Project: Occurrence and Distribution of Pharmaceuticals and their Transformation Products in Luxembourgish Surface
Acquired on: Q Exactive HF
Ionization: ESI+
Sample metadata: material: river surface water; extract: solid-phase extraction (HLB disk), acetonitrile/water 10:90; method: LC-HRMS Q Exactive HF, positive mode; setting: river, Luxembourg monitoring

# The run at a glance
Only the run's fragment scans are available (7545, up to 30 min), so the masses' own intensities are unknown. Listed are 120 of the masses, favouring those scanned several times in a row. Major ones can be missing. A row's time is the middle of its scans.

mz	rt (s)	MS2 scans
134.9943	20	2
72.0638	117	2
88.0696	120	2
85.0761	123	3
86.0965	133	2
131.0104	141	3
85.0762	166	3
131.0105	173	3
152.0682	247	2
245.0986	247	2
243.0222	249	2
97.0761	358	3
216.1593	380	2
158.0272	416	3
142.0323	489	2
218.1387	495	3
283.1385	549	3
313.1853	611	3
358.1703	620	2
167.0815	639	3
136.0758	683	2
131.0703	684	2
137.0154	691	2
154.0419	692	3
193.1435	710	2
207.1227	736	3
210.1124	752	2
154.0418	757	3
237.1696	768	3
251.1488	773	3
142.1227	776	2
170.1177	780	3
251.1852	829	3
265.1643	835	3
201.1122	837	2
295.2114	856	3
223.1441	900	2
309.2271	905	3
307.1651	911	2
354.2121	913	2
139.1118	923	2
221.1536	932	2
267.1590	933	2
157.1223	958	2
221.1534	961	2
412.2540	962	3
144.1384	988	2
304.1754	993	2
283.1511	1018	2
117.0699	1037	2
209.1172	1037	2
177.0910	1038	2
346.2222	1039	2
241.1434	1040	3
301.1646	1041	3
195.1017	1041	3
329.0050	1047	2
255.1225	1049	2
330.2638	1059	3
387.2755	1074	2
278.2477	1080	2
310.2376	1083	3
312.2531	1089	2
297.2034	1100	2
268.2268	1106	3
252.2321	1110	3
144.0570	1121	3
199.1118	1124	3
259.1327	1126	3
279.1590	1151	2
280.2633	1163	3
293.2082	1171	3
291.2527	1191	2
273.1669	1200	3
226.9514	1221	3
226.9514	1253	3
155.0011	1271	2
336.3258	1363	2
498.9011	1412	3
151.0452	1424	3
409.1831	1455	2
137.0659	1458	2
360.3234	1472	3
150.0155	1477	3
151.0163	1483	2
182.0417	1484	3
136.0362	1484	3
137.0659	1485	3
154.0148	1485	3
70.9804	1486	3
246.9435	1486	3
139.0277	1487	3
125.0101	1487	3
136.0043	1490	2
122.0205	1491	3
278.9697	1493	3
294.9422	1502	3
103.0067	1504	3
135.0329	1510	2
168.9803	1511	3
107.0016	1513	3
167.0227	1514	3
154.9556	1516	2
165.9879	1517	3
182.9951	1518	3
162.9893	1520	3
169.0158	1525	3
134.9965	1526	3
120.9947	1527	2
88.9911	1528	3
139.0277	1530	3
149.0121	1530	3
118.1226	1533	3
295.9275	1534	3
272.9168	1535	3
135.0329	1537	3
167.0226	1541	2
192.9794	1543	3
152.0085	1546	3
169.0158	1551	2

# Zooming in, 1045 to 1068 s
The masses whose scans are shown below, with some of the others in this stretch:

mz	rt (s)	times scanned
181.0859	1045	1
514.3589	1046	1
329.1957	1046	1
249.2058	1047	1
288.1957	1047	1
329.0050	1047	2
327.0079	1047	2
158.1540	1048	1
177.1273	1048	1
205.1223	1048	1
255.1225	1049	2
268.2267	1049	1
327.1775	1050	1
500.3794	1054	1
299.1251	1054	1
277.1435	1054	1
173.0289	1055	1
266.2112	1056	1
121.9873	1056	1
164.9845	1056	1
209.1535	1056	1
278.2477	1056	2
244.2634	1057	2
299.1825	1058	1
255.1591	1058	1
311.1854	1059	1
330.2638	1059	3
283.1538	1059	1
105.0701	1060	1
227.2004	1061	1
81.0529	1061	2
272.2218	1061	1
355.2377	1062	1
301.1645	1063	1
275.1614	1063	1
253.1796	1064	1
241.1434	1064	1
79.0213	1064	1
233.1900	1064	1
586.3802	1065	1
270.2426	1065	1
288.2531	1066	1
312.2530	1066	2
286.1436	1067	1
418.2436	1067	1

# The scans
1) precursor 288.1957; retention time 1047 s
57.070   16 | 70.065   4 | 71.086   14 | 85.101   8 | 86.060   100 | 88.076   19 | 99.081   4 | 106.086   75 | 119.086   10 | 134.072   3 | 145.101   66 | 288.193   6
Ion formula probably C18H26NO2+.
Peaks: 288.193 precursor; 145.101 C11H13+; 119.086 C9H11+; 106.086 C4H12NO2+; 99.081 C6H11O+; 88.076 C4H10NO+; 86.060 C4H8NO+; 85.101 C6H13+; 71.086 C5H11+; 57.070 C4H9+

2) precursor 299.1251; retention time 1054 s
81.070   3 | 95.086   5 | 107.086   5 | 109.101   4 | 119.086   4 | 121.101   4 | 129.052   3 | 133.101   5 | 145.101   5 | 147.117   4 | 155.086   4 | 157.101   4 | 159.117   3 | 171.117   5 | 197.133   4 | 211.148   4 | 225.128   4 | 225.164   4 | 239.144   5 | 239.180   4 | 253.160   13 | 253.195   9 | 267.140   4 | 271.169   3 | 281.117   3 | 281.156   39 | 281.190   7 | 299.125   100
Composition C16H20NaO4+; not identified further. This ion alone may not settle the call.

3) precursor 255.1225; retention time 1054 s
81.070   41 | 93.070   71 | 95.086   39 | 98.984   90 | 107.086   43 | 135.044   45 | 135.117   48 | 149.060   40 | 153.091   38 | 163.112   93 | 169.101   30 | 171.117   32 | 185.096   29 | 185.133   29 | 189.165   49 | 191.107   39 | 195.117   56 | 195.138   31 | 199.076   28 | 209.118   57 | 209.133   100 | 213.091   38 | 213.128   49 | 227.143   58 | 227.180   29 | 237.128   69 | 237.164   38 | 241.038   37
Composition C13H19O5+; not identified further. This scan alone may not settle the call.

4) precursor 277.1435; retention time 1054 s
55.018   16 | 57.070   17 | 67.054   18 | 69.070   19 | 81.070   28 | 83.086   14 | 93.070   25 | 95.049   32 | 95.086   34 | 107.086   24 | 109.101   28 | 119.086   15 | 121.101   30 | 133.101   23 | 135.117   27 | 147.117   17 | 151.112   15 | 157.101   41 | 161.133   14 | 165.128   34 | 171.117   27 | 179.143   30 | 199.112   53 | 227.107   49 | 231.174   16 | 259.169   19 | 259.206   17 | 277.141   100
Tentative formulas, best first: C16H21O4+, score 0.68. Under C16H21O4+: fragment formulas: 227.107 C15H15O2+, 199.112 C14H15O+, 179.143 C12H19O+, 171.117 C13H15+, 165.128 C11H17O+, 161.133 C12H17+, 157.101 C12H13+, 151.112 C10H15O+, 147.117 C11H15+, 135.117 C10H15+, 133.101 C10H13+, 121.101 C9H13+, 119.086 C9H11+, 109.101 C8H13+, 107.086 C8H11+, 95.086 C7H11+, 95.049 C6H7O+, 93.070 C7H9+, 83.086 C6H11+, 81.070 C6H9+, 69.070 C5H9+, 67.054 C5H7+, 57.070 C4H9+, 55.018 C3H3O+.

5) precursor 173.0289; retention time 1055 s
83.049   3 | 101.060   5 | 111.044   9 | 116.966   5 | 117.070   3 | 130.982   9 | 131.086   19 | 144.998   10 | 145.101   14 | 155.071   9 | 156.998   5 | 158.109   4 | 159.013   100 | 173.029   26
Mass differences fit C2H4 to 144.998.

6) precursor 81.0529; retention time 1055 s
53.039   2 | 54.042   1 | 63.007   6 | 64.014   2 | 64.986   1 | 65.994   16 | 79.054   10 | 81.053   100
Ion formula probably C5H6N+. The selected precursor is its M+1 isotope peak.

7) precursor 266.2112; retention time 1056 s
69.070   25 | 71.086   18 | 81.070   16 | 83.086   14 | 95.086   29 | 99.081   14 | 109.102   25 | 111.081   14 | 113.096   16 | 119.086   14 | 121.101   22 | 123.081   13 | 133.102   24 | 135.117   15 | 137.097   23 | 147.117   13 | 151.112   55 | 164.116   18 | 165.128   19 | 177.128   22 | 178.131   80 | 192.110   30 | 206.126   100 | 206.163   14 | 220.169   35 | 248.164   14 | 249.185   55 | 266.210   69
Ion formula probably C16H28NO2+.
Peaks: 266.210 precursor; 249.185 C16H25O2+ (NH3 lost); 177.128 C12H17O+ (C4H11NO lost); 165.128 C11H17O+; 151.112 C10H15O+; 147.117 C11H15+; 137.097 C9H13O+; 135.117 C10H15+; 133.102 C10H13+; 123.081 C8H11O+; 121.101 C9H13+; 119.086 C9H11+; 113.096 C7H13O+; 111.081 C7H11O+; 109.102 C8H13+; 99.081 C6H11O+; 95.086 C7H11+; 83.086 C6H11+; 81.070 C6H9+; 71.086 C5H11+; 69.070 C5H9+

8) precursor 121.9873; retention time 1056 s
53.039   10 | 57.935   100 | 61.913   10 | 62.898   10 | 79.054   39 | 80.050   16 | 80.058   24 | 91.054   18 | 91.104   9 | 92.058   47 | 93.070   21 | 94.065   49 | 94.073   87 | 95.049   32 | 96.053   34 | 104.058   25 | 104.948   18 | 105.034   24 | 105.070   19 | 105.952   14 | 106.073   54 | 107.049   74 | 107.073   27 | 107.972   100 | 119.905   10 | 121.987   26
Likely inorganic or metal-containing ion. This scan alone may not settle the call.

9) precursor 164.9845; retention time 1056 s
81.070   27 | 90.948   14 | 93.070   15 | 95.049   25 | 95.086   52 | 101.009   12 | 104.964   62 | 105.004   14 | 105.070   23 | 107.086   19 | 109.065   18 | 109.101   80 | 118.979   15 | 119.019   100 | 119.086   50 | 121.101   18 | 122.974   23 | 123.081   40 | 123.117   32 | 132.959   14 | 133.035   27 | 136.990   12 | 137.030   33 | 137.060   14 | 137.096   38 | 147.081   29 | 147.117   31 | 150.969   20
Mass differences fit CH4O to 132.959, C2H2O to 122.974, CH2O2 to 118.979, C2H4O2 to 104.964.

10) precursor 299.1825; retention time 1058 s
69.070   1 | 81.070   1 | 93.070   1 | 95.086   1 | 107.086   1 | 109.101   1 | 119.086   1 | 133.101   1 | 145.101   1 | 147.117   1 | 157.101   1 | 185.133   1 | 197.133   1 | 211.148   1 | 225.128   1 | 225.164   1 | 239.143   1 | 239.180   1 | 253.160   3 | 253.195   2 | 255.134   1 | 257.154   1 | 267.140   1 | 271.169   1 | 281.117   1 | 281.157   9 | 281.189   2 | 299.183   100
Fragments with one fitting formula: 157.101 C12H13+, 147.117 C11H15+, 145.101 C11H13+, 133.101 C10H13+, 119.086 C9H11+, 109.101 C8H13+, 107.086 C8H11+, 95.086 C7H11+, 93.070 C7H9+, 81.070 C6H9+, 69.070 C5H9+.

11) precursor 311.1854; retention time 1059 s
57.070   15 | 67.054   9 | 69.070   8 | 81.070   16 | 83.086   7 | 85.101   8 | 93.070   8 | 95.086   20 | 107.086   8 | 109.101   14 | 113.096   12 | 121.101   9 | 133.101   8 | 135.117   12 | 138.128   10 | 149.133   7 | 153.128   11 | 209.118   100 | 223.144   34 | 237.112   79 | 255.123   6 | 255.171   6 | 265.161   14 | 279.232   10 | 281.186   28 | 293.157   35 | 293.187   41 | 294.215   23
Likely formula C17H26O5 ([M+H]+, ion C17H27O5+). This scan alone may not settle the call.
Peaks: 255.123 C13H19O5+ (C4H8 lost); 237.112 C13H17O4+ (C4H10O lost); 209.118 C12H17O3+; 153.128 C10H17O+; 149.133 C11H17+; 135.117 C10H15+; 133.101 C10H13+; 121.101 C9H13+; 113.096 C7H13O+; 109.101 C8H13+; 107.086 C8H11+; 95.086 C7H11+; 93.070 C7H9+; 85.101 C6H13+; 83.086 C6H11+; 81.070 C6H9+; 69.070 C5H9+; 67.054 C5H7+; 57.070 C4H9+

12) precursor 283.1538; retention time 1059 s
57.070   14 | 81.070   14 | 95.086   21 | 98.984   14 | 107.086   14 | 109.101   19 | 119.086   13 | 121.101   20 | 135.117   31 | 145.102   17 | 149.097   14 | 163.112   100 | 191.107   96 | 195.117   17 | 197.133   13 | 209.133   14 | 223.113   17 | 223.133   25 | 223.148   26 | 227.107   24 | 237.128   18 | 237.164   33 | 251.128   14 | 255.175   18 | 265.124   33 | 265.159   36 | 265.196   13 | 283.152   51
Likely formula C15H22O5 ([M+H]+, ion C15H23O5+). This scan alone may not settle the call.
Peaks: 283.152 precursor; 251.128 C14H19O4+ (CH4O lost); 223.133 C13H19O3+ (C2H4O2 lost); 191.107 C12H15O2+ (C3H8O3 lost); 163.112 C11H15O+; 149.097 C10H13O+; 145.102 C11H13+; 135.117 C10H15+; 121.101 C9H13+; 119.086 C9H11+; 109.101 C8H13+; 107.086 C8H11+; 95.086 C7H11+; 81.070 C6H9+; 57.070 C4H9+

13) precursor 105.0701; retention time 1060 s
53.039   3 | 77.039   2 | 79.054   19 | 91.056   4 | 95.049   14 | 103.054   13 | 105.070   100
Composition C8H9+; not identified further.

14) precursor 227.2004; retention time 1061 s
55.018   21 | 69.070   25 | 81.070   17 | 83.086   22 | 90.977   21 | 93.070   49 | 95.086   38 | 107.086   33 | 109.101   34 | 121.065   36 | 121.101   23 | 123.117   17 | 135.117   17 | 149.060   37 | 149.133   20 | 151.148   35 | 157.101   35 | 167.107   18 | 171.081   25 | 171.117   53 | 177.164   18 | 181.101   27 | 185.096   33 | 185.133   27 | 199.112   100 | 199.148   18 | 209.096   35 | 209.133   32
Composition C14H27O2+; not identified further. This scan alone may not settle the call.

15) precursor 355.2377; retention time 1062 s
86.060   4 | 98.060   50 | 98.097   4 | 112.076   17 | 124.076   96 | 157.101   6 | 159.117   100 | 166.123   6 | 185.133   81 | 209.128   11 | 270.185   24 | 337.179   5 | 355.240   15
Ion formula probably C22H31N2O2+.
Peaks: 355.240 precursor; 270.185 C18H24NO+ (C4H7NO lost); 209.128 C11H17N2O2+; 185.133 C14H17+; 166.123 C10H16NO+; 159.117 C12H15+; 157.101 C12H13+; 124.076 C7H10NO+; 112.076 C6H10NO+; 98.060 C5H8NO+; 86.060 C4H8NO+

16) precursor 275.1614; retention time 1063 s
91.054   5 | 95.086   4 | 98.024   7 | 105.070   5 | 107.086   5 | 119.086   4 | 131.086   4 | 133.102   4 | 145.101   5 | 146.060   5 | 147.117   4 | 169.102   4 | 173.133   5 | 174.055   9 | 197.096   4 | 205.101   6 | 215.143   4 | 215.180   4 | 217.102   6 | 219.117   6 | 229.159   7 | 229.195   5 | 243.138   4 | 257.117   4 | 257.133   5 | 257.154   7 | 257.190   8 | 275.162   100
Composition C15H24NaO3+; not identified further. This ion alone may not settle the call.

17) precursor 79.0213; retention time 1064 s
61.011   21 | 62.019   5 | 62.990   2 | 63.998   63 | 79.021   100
C2H6OS, seen as [M+H]+; assigned to Dimethyl sulfoxide, C[S+](C)[O-].
Possible structures for C2H6OS [M+H]+ (probability): Dimethyl sulfoxide, C[S+](C)[O-], p=0.90; other, p=0.10
Peaks: 79.021 precursor; 61.011 C2H5S+ (H2O lost)

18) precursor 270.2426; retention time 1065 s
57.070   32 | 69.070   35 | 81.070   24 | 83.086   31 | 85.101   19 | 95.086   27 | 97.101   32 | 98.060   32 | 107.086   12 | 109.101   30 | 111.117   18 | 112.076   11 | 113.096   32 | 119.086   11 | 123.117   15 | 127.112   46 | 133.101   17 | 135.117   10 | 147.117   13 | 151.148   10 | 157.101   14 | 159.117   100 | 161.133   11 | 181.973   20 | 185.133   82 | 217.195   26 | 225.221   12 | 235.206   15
Ion formula probably C16H32NO2+. This ion alone may not settle the call.
Peaks: 235.206 C16H27O+ (H2O + NH3 lost); 225.221 C15H29O+ (CH3NO lost); 217.195 C16H25+ (2 H2O + NH3 lost); 151.148 C11H19+; 147.117 C11H15+; 135.117 C10H15+; 133.101 C10H13+; 127.112 C8H15O+; 123.117 C9H15+; 119.086 C9H11+; 113.096 C7H13O+; 112.076 C6H10NO+; 111.117 C8H15+; 109.101 C8H13+; 107.086 C8H11+; 98.060 C5H8NO+; 97.101 C7H13+; 95.086 C7H11+; 85.101 C6H13+; 83.086 C6H11+; 81.070 C6H9+; 69.070 C5H9+; 57.070 C4H9+

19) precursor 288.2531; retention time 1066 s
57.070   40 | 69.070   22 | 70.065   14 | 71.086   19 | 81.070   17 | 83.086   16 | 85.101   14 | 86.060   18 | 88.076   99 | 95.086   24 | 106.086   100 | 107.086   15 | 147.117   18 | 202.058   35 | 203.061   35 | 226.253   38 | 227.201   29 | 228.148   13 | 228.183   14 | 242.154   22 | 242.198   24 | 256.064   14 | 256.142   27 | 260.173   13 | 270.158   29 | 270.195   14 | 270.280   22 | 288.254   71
[M+H]+ of C16H33NO3; a weak lead is Lauryl diethanolamide, CCCCCCCCCCCC(=O)N(CCO)CCO or something close to it.
Peaks: 288.254 precursor; 227.201 C14H27O2+ (C2H7NO lost); 226.253 C15H32N+ (CH2O3 lost); 147.117 C11H15+; 107.086 C8H11+; 106.086 C4H12NO2+; 95.086 C7H11+; 88.076 C4H10NO+; 86.060 C4H8NO+; 85.101 C6H13+; 83.086 C6H11+; 81.070 C6H9+; 71.086 C5H11+; 70.065 C4H8N+; 69.070 C5H9+; 57.070 C4H9+

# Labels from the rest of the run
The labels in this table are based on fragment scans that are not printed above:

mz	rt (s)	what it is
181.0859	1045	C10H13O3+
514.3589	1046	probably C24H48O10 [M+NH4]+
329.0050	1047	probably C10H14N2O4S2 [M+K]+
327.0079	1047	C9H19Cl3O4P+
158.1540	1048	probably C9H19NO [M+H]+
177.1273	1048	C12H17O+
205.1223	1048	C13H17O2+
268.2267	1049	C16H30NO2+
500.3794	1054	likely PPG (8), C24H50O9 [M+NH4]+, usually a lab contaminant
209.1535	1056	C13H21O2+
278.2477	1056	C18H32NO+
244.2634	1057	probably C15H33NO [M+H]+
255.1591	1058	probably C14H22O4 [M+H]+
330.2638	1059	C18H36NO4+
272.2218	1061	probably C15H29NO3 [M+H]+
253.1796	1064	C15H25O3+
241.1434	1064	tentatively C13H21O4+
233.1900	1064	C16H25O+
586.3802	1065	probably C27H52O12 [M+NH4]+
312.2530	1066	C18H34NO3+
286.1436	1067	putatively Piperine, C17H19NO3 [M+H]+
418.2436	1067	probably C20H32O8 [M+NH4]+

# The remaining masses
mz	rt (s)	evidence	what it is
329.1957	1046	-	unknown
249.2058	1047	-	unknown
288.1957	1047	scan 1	tentatively C18H26NO2+
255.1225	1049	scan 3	probably C13H19O5+
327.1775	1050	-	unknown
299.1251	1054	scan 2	probably C16H20NaO4+
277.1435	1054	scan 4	unknown
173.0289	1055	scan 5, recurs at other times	unknown (perhaps background, or a peak's tail)
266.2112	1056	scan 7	tentatively C16H28NO2+
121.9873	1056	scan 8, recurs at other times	probably an inorganic or metal-containing ion (perhaps background, or a peak's tail)
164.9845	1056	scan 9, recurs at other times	unknown (perhaps background, or a peak's tail)
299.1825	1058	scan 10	unknown
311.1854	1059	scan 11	probably C17H26O5 [M+H]+
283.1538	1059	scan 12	probably C15H22O5 [M+H]+
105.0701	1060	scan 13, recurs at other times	probably C8H9+ (perhaps background, or a peak's tail)
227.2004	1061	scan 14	probably C14H27O2+
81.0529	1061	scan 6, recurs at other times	perhaps an isotope peak of C5H6N+ (perhaps background, or a peak's tail)
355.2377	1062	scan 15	tentatively C22H31N2O2+
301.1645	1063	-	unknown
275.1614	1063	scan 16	probably C15H24NaO3+
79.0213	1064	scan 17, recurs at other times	Dimethyl sulfoxide, C2H6OS [M+H]+, usually a lab contaminant (perhaps background, or a peak's tail)
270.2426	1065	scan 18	tentatively C16H32NO2+
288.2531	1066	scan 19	tentatively Lauryl diethanolamide or an isomer, C16H33NO3 [M+H]+, usually a lab contaminant